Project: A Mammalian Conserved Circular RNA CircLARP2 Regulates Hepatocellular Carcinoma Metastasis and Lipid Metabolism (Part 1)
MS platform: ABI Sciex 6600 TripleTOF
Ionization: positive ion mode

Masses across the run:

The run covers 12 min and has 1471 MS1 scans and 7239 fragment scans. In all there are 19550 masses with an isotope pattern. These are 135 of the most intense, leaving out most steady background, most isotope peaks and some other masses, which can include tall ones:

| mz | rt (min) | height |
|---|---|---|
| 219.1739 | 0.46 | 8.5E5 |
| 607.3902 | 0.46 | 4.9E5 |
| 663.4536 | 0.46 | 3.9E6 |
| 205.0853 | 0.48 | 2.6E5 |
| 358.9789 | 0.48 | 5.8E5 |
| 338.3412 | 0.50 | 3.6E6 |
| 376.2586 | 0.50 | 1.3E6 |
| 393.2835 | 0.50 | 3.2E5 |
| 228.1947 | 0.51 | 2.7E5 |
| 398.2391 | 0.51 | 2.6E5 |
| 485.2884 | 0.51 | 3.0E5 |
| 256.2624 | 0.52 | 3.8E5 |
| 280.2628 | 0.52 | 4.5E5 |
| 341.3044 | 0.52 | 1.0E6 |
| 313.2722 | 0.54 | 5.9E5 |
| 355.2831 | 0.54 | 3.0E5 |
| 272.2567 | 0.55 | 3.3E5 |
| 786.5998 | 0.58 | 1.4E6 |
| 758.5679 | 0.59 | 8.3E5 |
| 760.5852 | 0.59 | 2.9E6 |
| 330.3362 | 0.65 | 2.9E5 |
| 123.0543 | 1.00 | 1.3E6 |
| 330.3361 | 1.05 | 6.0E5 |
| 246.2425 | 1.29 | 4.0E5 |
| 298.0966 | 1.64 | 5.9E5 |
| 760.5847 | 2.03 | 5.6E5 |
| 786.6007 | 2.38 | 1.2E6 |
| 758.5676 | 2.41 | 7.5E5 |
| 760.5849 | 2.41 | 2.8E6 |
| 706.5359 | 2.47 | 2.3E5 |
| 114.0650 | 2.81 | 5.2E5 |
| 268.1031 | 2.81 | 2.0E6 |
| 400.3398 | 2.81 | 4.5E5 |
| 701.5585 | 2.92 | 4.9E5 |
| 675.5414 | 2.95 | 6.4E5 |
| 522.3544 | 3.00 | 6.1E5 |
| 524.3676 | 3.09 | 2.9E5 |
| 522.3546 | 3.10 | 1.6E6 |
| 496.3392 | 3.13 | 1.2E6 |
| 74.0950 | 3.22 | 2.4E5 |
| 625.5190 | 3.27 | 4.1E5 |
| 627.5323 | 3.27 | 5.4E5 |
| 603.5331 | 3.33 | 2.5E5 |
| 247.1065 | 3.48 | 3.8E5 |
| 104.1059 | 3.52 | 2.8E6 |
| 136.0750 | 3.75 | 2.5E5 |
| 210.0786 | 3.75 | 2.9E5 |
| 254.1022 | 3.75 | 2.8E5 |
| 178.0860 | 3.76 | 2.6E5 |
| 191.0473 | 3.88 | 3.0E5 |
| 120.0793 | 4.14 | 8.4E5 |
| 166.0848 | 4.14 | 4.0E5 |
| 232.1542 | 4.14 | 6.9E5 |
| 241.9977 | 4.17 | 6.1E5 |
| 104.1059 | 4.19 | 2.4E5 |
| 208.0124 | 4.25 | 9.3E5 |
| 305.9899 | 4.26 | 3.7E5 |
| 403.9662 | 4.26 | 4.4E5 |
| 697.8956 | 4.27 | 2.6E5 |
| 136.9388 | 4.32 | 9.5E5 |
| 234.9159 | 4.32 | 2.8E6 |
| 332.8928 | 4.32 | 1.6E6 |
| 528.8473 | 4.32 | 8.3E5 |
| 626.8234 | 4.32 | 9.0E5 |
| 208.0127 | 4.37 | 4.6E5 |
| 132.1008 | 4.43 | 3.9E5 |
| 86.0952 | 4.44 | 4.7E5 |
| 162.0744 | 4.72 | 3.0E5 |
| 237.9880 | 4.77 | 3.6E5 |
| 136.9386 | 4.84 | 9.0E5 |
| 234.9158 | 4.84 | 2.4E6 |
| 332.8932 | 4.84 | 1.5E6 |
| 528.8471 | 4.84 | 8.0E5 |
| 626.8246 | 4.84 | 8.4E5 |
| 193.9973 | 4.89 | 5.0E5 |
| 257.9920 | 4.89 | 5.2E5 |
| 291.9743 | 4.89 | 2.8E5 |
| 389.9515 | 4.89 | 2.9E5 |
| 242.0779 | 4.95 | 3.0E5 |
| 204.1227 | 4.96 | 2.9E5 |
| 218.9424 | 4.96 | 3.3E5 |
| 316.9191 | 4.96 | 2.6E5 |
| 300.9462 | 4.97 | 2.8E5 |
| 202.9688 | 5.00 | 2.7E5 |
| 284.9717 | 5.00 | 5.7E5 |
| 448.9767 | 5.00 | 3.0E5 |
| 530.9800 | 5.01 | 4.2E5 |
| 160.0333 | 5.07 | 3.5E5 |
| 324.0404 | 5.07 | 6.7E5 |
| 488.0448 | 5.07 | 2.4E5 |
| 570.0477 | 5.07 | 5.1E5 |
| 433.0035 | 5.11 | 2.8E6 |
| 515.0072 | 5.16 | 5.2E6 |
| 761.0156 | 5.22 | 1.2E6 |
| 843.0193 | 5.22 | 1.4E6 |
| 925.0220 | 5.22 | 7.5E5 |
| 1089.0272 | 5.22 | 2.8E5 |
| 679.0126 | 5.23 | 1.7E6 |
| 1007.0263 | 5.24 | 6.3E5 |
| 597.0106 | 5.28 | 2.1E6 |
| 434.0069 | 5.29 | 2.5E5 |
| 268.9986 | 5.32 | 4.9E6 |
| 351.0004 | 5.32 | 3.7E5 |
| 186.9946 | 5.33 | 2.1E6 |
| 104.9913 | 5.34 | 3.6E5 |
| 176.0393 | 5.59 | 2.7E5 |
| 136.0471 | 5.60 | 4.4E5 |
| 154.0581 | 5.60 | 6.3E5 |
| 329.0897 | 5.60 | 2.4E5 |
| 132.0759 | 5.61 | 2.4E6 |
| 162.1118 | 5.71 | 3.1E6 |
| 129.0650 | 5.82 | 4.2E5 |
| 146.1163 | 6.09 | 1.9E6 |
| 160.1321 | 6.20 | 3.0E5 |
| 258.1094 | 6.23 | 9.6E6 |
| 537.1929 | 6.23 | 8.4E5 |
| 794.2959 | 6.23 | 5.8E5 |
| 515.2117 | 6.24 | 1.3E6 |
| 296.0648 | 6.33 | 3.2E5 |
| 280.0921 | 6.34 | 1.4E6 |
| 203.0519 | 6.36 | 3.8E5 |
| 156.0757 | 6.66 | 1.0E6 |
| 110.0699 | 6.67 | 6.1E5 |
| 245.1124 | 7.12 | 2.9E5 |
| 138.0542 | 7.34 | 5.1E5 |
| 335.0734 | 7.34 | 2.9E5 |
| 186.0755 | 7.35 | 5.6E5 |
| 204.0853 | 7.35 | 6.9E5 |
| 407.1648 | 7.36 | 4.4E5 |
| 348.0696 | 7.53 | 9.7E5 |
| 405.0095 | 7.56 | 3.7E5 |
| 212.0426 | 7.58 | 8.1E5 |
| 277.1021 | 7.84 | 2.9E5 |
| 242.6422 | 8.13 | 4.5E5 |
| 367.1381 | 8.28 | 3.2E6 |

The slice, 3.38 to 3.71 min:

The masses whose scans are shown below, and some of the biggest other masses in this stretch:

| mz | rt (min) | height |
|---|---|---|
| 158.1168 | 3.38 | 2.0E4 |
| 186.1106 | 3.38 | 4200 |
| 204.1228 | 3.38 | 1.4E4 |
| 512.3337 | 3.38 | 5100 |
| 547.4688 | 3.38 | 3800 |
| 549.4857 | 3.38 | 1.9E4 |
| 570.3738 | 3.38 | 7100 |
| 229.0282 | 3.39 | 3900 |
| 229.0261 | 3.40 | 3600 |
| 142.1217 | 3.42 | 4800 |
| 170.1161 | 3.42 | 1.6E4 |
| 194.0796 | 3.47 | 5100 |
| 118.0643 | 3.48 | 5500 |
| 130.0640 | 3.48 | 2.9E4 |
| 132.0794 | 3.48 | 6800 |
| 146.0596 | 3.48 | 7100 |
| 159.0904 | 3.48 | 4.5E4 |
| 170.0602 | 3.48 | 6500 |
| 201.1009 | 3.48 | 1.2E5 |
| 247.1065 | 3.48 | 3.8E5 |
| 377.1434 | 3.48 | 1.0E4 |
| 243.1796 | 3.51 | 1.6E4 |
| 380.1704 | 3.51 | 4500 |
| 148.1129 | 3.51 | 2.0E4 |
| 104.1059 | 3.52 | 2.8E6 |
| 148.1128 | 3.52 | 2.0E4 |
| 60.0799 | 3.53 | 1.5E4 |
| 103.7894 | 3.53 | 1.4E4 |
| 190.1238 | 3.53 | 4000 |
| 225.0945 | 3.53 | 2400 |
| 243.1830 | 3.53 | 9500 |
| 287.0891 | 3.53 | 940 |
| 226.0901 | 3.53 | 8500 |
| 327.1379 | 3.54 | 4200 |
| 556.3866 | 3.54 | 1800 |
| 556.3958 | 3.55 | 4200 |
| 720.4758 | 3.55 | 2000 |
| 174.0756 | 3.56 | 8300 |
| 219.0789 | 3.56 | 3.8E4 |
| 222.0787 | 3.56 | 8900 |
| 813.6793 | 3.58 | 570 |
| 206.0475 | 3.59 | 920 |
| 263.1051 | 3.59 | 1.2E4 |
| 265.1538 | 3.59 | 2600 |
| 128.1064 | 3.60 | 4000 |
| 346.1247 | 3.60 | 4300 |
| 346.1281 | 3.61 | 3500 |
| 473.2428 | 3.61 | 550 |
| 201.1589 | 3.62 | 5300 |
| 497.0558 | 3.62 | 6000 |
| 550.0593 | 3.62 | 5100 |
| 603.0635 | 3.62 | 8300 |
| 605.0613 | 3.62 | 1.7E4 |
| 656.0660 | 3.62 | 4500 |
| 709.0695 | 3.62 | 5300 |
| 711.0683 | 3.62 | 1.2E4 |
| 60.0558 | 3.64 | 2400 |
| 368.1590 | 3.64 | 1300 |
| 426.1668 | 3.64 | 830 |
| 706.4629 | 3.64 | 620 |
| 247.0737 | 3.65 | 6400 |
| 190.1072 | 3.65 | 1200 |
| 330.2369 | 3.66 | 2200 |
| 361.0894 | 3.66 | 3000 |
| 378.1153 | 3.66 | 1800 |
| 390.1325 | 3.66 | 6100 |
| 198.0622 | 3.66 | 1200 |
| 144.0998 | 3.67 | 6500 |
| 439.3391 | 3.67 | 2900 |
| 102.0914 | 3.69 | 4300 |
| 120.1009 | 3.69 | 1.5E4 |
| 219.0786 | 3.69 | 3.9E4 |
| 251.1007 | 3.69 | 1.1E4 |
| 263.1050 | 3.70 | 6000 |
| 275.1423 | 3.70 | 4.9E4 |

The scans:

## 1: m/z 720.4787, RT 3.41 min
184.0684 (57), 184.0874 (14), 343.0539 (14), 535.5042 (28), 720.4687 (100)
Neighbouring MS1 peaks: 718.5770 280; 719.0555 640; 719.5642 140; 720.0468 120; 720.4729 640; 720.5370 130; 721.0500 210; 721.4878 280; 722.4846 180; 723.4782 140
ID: Tentative composition C37H71NO10P+.

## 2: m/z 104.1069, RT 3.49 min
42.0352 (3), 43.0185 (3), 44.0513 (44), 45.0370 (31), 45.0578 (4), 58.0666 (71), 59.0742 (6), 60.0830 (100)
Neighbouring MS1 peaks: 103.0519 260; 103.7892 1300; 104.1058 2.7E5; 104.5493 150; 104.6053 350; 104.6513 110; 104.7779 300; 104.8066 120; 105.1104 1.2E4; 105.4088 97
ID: Composition C5H14NO+; not identified further. This scan alone may not settle the call. Some main peaks are unassigned, so the spectrum may be mixed.

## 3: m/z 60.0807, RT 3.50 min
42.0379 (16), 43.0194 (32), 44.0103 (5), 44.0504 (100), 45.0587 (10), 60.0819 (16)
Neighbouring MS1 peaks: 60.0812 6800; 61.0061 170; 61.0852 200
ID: Tentative composition C3H10N+. Possibly formed in the source.
Peaks:
- m/z 44.0504 C2H6N+ loss of CH4
- m/z 60.0819 C3H10N+ precursor

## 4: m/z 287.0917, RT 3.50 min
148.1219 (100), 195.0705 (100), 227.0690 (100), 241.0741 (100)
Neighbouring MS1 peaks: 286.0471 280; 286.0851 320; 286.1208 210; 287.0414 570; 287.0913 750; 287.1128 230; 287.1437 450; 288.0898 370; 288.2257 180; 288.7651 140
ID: Tentative composition C16H15O5+. This scan alone may not settle the call. Some main peaks are unassigned, so the spectrum may be mixed. The spectrum may be mixed.

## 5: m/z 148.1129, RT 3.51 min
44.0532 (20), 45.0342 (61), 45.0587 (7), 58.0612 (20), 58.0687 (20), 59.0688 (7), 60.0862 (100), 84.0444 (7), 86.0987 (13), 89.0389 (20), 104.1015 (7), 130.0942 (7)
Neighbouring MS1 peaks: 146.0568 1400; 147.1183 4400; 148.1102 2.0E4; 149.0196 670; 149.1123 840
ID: Neutral losses: C3H9N to 89.0389. Fragments with one fitting formula: 89.0389 C7H5+. No formula scored well. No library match.

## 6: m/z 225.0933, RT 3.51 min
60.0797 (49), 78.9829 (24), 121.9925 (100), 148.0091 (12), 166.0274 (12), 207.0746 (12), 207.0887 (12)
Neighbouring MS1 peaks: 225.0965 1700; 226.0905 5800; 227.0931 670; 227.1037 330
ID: Fragments with one fitting formula: 60.0797 C3H10N+. No formula scored well. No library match.

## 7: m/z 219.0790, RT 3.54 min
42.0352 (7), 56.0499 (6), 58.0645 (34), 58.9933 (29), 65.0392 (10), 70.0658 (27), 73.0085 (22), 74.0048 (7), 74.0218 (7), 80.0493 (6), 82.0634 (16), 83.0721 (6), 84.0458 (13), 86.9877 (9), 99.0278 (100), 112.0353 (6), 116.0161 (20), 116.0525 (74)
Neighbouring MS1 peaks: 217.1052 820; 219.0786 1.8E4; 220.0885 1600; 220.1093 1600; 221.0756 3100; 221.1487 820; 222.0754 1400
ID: C8H15N2O3S+; most likely C8H14N2O3S as [M+H]+. No structure assigned. Class: Carboxylic acids and derivatives.
Peaks:
- m/z 56.0499 C3H6N+ loss of C5H9NO3S
- m/z 58.0645 C3H8N+ loss of C5H7NO3S
- m/z 65.0392 C5H5+ loss of C3H10N2O3S
- m/z 70.0658 C4H8N+ loss of C4H7NO3S
- m/z 74.0048 C2H4NS+ loss of C6H11NO3
- m/z 80.0493 C5H6N+ loss of C3H9NO3S
- m/z 116.0161 C4H6NOS+ loss of C4H9NO2
- m/z 116.0525 C5H10NS+ loss of C3H5NO3
Ranked candidates for C8H14N2O3S [M+H]+:
- CC1(C)NC(C(=O)NCC(=O)O)CS1 (in silico) (0.11)
- CCC1NC(C(=O)NCC(=O)O)CS1 (in silico) (0.06)
- C=CCSCC(N)C(=O)NCC(=O)O (in silico) (0.03)
- other (0.80)

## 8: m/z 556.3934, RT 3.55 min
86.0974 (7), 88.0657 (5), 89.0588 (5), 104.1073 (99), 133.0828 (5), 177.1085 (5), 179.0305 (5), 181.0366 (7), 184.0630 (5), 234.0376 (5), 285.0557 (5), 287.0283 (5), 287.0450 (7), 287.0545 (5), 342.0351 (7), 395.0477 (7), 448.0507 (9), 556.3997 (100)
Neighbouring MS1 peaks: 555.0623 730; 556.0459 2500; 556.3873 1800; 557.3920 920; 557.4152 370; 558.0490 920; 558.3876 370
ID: Fragments with one fitting formula: 104.1073 C5H14NO+, 86.0974 C5H12N+. Possible markers: 104.1073 (choline). No formula scored well. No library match.

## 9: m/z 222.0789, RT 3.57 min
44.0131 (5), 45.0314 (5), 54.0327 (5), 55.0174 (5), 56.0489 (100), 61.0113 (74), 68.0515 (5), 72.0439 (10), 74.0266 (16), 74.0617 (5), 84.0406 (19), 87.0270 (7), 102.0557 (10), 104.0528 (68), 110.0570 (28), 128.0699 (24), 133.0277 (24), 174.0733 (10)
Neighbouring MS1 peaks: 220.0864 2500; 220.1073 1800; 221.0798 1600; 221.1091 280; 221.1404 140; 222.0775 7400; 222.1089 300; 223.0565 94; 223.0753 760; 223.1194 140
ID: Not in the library, but it fragments like N-formyl-l-methionine (CSCCC(NC=O)C(=O)O) offset by +44.0262 = +C2H4O. 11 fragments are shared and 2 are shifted. Ion C8H16NO4S+, neutral C8H15NO4S. The link is tentative.
Peaks:
- m/z 54.0327 C3H4N+ loss of C5H12O4S
- m/z 56.0489 C3H6N+ loss of C5H10O4S
- m/z 61.0113 C2H5S+ loss of C6H11NO4
- m/z 87.0270 C4H7S+ loss of C4H9NO4
- m/z 102.0557 C4H8NO2+ loss of C4H8O2S
- m/z 104.0528 C4H10NS+ loss of C4H6O4
- m/z 128.0699 C6H10NO2+ loss of C2H6O2S

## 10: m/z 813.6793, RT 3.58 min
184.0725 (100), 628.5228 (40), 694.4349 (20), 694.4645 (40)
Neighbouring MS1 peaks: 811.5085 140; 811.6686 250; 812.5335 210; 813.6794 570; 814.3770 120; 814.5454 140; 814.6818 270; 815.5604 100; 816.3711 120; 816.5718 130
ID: Probably SM 42:2;O2, C47H93N2O6P, as [M+H]+.
Peaks:
- m/z 184.0725 C5H15NO4P+

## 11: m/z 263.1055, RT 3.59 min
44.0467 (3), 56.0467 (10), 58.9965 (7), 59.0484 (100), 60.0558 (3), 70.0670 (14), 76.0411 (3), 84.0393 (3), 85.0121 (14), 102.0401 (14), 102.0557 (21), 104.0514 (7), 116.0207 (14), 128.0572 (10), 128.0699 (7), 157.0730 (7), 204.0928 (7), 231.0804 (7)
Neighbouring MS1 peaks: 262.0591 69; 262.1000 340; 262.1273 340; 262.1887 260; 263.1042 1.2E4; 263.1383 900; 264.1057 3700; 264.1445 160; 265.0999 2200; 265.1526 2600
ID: Composition C10H19N2O4S+; not identified further. Another ion of the same compound would help confirm this.
Peaks:
- m/z 59.0484 C3H7O+
- m/z 102.0557 C4H8NO2+ loss of C6H11NO2S
- m/z 104.0514 C4H10NS+ loss of C6H9NO4
- m/z 128.0699 C6H10NO2+ loss of C4H9NO2S
- m/z 231.0804 C9H15N2O3S+ loss of CH4O

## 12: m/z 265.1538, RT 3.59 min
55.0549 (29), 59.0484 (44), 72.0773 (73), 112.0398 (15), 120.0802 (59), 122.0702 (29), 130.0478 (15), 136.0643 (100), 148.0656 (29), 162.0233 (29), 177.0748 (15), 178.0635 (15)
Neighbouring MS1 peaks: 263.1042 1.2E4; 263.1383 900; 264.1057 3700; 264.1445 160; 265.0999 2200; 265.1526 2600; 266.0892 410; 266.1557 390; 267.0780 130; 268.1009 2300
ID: Composition C14H21N2O3+; not identified further. This scan alone may not settle the call.
Peaks:
- m/z 55.0549 C4H7+
- m/z 59.0484 C3H7O+
- m/z 112.0398 C5H6NO2+ loss of C9H15NO
- m/z 120.0802 C8H10N+ loss of C6H11NO3

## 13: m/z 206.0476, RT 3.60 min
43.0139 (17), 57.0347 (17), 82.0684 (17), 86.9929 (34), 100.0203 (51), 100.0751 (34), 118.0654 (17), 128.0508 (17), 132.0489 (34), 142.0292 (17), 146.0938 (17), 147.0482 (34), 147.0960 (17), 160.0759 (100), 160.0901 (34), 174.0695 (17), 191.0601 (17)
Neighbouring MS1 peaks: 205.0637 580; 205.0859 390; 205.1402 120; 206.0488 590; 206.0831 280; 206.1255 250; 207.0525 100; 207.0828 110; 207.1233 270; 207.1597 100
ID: Fragments with one fitting formula: 118.0654 C8H8N+, 57.0347 C3H5O+. No formula scored well. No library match.

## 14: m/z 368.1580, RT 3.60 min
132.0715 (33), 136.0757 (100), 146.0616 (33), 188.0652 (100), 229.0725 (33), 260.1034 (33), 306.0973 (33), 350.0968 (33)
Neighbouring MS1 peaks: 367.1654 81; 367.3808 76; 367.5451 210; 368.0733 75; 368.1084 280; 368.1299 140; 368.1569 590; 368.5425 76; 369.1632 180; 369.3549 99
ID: Tentatively YW dipeptide, NC(Cc1ccc(O)cc1)C(=O)NC(Cc1c[nH]c2ccccc12)C(=O)O or a related isomer (C20H21N3O4, [M+H]+). The spectrum may be mixed.
Peaks:
- m/z 136.0757 C8H10NO+
- m/z 188.0652 C6H10N3O4+ loss of C14H12
- m/z 260.1034 C13H14N3O3+ loss of C7H8O

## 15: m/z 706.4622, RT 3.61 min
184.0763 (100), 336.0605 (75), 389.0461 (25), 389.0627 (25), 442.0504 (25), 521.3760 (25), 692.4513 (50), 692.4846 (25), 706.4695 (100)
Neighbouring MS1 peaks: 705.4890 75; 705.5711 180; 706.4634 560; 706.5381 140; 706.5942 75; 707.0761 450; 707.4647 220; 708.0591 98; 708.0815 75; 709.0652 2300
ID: Tentative composition C36H69NO10P+. The spectrum may be mixed.
Peaks:
- m/z 184.0763 C12H10NO+
- m/z 692.4513 C35H67NO10P+ loss of CH2
- m/z 706.4695 C36H69NO10P+ precursor

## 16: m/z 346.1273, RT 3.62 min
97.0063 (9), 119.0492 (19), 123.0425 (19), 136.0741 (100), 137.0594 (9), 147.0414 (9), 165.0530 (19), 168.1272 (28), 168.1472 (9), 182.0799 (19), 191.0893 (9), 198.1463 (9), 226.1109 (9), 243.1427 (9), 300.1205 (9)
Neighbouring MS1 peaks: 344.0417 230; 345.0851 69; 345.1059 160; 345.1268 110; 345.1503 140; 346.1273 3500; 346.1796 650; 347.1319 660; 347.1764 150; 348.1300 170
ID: C18H20NO6+; most likely C18H19NO6 as [M+H]+. No structure assigned. Class: Carboxylic acids and derivatives.
Peaks:
- m/z 119.0492 C8H7O+
- m/z 137.0594 C8H9O2+
- m/z 182.0799 C9H12NO3+ loss of C9H8O3
- m/z 300.1205 C17H18NO4+ loss of CH2O2
Ranked candidates for C18H19NO6 [M+H]+:
- O=C(CCc1ccc(O)c(O)c1)NC(Cc1ccc(O)cc1)C(=O)O (in silico) (0.11)
- other (0.89)

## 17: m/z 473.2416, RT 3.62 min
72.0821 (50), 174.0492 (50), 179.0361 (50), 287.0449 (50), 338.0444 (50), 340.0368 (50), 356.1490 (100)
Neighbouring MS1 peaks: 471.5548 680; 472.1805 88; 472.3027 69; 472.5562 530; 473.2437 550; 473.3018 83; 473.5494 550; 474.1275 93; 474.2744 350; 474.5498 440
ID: Tentative composition C21H37N4O6S+. Another ion of the same compound would help confirm this. The spectrum may be mixed.
Peaks:
- m/z 72.0821 C4H10N+
- m/z 287.0449 C9H11N4O5S+ loss of C12H26O

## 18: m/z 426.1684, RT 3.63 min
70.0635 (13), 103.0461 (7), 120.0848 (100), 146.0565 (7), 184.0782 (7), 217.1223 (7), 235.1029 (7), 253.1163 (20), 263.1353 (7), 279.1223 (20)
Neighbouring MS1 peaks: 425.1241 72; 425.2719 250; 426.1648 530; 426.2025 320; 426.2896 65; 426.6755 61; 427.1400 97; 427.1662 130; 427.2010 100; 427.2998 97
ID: C19H28N3O6S+; most likely C19H27N3O6S as [M+H]+. No structure assigned. Class: Polypeptides.
Peaks:
- m/z 120.0848 C5H14NS+
- m/z 146.0565 C4H8N3O3+
- m/z 184.0782 C9H14NOS+
- m/z 217.1223 C14H17O2+
- m/z 253.1163 C12H17N2O4+ loss of C7H11NO2S
- m/z 279.1223 C15H19O5+ loss of C4H9N3OS
Ranked candidates for C19H27N3O6S [M+H]+:
- CSCCC(NC(C)=O)C(=O)NC(Cc1ccccc1)C(=O)NC(CO)C(=O)O (in silico) (0.18)
- other (0.82)

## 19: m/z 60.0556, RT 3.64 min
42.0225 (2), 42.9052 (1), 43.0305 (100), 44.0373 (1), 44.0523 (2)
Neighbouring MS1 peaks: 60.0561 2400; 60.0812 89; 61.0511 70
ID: Tentative composition CH6N3+.

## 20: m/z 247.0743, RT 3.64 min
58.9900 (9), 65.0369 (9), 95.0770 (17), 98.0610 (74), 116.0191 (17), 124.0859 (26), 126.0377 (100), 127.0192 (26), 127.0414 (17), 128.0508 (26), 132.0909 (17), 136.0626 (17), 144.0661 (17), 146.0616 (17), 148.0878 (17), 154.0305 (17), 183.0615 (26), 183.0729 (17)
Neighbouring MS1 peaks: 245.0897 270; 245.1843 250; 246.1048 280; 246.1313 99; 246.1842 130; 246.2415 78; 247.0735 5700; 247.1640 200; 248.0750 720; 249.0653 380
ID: Fragments with one fitting formula: 98.0610 C5H8NO+. Tentative formulas, best first: C9H15N2O4S+ 0.39. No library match.

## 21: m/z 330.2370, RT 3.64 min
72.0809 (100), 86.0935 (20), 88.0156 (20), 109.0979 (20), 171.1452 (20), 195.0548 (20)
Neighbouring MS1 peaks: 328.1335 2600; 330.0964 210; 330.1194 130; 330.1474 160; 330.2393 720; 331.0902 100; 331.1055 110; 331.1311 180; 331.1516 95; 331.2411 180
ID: Tentative composition C16H32N3O4+. This scan alone may not settle the call. The spectrum may be mixed.
Peaks:
- m/z 72.0809 C4H10N+
Ranked candidates for C16H31N3O4 [M+H]+:
- Val-Val-Ile, CCC(C)C(NC(=O)C(NC(=O)C(N)C(C)C)C(C)C)C(=O)O (0.12)
- Val-Val-Leu, CC(C)CC(NC(=O)C(NC(=O)C(N)C(C)C)C(C)C)C(=O)O (0.04)
- Leu-Val-Val, CC(C)CC(N)C(=O)NC(C(=O)NC(C(=O)O)C(C)C)C(C)C (0.03)
- other (0.81)

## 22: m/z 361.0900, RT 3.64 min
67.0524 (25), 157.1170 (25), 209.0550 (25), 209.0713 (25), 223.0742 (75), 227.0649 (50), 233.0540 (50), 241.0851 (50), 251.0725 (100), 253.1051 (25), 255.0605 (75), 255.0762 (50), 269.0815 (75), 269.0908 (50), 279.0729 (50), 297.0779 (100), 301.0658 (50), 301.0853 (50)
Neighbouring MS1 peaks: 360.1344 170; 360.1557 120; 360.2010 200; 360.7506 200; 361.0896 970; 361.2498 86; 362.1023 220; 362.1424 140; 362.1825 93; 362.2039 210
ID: Tentative composition C18H17O8+. Another ion of the same compound would help confirm this. Some main peaks are unassigned, so the spectrum may be mixed.

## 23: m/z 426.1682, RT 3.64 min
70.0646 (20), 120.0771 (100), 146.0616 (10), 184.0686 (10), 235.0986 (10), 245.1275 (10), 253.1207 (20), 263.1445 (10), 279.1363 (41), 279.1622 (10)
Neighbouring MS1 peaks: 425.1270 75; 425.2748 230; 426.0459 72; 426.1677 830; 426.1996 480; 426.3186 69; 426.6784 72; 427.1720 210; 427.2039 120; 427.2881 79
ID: C19H28N3O6S+; most likely C19H27N3O6S as [M+H]+. No structure assigned. Class: Polypeptides. This scan alone may not settle the call. The spectrum may be mixed.
Peaks:
- m/z 70.0646 C4H8N+
- m/z 120.0771 C3H10N3O2+
- m/z 235.0986 C10H19O4S+ loss of C9H9N3O2
- m/z 245.1275 C14H17N2O2+ loss of C5H11NO4S
- m/z 279.1363 C11H23N2O4S+ loss of C8H5NO2
Ranked candidates for C19H27N3O6S [M+H]+:
- CSCCC(NC(C)=O)C(=O)NC(Cc1ccccc1)C(=O)NC(CO)C(=O)O (in silico) (0.21)
- other (0.79)

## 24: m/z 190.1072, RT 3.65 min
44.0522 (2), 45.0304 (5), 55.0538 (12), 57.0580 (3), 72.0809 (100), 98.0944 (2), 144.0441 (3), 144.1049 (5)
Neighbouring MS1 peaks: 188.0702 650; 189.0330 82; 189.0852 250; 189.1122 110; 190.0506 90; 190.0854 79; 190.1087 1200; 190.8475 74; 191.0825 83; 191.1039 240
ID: Composition C8H16NO4+; not identified further. Class: Carboxylic acids and derivatives.
Peaks:
- m/z 55.0538 C4H7+ loss of C4H9NO4
- m/z 72.0809 C4H10N+ loss of C4H6O4

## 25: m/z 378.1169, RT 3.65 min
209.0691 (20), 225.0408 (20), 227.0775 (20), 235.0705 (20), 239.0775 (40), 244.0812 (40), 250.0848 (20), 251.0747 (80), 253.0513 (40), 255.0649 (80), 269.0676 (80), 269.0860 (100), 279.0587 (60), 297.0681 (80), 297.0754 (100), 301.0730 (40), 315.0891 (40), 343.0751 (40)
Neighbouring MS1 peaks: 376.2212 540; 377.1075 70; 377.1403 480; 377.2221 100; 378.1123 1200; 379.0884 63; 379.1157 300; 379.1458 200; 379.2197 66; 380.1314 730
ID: Tentative composition C18H20NO8+.
Peaks:
- m/z 225.0408 C10H9O6+ loss of C8H11NO2
- m/z 239.0775 C8H15O8+ loss of C10H5N
- m/z 244.0812 C10H14NO6+ loss of C8H6O2
- m/z 250.0848 C16H12NO2+
- m/z 251.0747 C9H15O8+ loss of C9H5N
- m/z 253.0513 C15H9O4+
- m/z 255.0649 C15H11O4+ loss of C3H9NO4
- m/z 297.0754 C17H13O5+
- m/z 301.0730 C16H13O6+ loss of C2H7NO2

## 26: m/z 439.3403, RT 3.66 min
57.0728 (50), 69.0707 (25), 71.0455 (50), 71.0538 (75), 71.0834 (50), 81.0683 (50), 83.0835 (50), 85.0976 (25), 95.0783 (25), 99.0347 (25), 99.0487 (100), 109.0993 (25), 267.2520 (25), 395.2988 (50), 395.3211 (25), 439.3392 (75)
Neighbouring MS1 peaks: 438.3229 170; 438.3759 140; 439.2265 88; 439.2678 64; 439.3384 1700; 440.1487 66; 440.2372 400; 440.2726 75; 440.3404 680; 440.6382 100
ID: Tentative composition C26H47O5+. This scan alone may not settle the call. Some main peaks are unassigned, so the spectrum may be mixed.

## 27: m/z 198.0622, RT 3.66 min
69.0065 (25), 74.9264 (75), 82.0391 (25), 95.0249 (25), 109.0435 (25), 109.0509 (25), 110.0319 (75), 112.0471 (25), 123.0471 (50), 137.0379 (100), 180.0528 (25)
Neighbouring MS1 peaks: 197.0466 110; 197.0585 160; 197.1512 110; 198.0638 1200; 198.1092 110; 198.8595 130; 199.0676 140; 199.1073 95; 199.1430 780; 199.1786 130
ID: Neutral losses: H2O to 180.0528. Fragments with one fitting formula: 82.0391 C3H4N3+. No formula scored well. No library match.

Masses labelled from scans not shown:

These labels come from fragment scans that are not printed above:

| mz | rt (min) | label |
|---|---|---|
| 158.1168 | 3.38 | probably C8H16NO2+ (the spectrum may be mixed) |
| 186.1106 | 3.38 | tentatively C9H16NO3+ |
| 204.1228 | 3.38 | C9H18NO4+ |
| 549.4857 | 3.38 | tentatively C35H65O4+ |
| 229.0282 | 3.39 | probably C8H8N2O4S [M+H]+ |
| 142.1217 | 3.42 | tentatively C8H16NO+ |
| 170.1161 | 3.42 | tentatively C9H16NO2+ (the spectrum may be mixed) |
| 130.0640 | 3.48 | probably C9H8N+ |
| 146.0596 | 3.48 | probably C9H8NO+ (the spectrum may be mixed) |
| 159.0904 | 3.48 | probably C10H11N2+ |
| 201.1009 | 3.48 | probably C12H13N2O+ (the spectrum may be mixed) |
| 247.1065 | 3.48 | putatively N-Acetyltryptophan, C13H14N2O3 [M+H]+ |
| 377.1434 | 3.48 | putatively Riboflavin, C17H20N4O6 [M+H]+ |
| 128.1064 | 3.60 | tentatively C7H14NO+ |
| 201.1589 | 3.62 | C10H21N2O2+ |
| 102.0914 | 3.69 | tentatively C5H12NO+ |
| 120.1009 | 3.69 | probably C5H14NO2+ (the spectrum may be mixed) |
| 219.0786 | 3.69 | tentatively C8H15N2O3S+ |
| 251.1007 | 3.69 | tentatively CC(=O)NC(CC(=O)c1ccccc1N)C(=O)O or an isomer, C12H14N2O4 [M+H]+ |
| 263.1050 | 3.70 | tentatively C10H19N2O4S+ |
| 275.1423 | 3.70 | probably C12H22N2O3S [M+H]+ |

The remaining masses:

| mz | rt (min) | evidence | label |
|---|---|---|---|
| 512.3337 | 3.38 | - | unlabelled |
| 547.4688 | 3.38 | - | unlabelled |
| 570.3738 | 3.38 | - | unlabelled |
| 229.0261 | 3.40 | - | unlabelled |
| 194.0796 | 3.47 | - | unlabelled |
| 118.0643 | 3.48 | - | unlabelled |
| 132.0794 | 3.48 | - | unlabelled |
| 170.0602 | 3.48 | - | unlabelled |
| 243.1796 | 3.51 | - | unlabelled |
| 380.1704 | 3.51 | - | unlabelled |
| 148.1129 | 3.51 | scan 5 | unlabelled |
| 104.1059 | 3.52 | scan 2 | probably C5H14NO+ (the spectrum may be mixed) |
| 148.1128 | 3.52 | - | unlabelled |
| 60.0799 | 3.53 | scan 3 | tentatively C3H10N+ |
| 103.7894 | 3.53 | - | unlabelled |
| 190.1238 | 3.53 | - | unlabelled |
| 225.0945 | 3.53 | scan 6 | unlabelled |
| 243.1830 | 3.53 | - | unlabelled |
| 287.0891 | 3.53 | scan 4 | tentatively C16H15O5+ (the spectrum may be mixed) |
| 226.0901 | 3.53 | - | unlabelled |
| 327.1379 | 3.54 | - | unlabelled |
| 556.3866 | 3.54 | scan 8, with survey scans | probably an isotope peak of 556.0512 |
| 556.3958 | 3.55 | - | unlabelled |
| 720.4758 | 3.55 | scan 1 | tentatively C37H71NO10P+ |
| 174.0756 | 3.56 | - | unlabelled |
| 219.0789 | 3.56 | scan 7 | probably C8H14N2O3S [M+H]+ |
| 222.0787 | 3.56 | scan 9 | C8H16NO4S+ |
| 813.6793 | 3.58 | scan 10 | likely SM 42:2;O2, C47H93N2O6P [M+H]+ |
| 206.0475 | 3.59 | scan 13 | unlabelled |
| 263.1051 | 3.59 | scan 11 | probably C10H19N2O4S+ |
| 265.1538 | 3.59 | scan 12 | probably C14H21N2O3+ |
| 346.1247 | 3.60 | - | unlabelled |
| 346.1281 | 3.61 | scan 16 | probably C18H19NO6 [M+H]+ |
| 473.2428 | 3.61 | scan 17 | tentatively C21H37N4O6S+ (the spectrum may be mixed) |
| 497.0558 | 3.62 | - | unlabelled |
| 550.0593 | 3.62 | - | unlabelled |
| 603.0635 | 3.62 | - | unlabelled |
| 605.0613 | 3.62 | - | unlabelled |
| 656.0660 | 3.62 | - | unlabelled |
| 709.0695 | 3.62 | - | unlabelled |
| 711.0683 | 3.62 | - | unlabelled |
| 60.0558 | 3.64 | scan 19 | tentatively CH6N3+ |
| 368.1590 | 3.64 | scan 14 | tentatively YW dipeptide or an isomer, C20H21N3O4 [M+H]+ (the spectrum may be mixed) |
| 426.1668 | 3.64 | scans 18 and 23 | probably C19H27N3O6S [M+H]+ |
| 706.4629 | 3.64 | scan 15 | tentatively C36H69NO10P+ (the spectrum may be mixed) |
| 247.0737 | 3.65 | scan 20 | unlabelled |
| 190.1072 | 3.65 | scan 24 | C8H16NO4+ |
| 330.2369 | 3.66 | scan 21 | tentatively C16H32N3O4+ (the spectrum may be mixed) |
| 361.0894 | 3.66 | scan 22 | tentatively C18H17O8+ (the spectrum may be mixed) |
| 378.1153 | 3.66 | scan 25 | tentatively C18H20NO8+ |
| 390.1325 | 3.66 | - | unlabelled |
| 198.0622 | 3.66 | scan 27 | unlabelled |
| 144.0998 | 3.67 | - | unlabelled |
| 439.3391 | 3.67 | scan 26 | tentatively C26H47O5+ (the spectrum may be mixed) |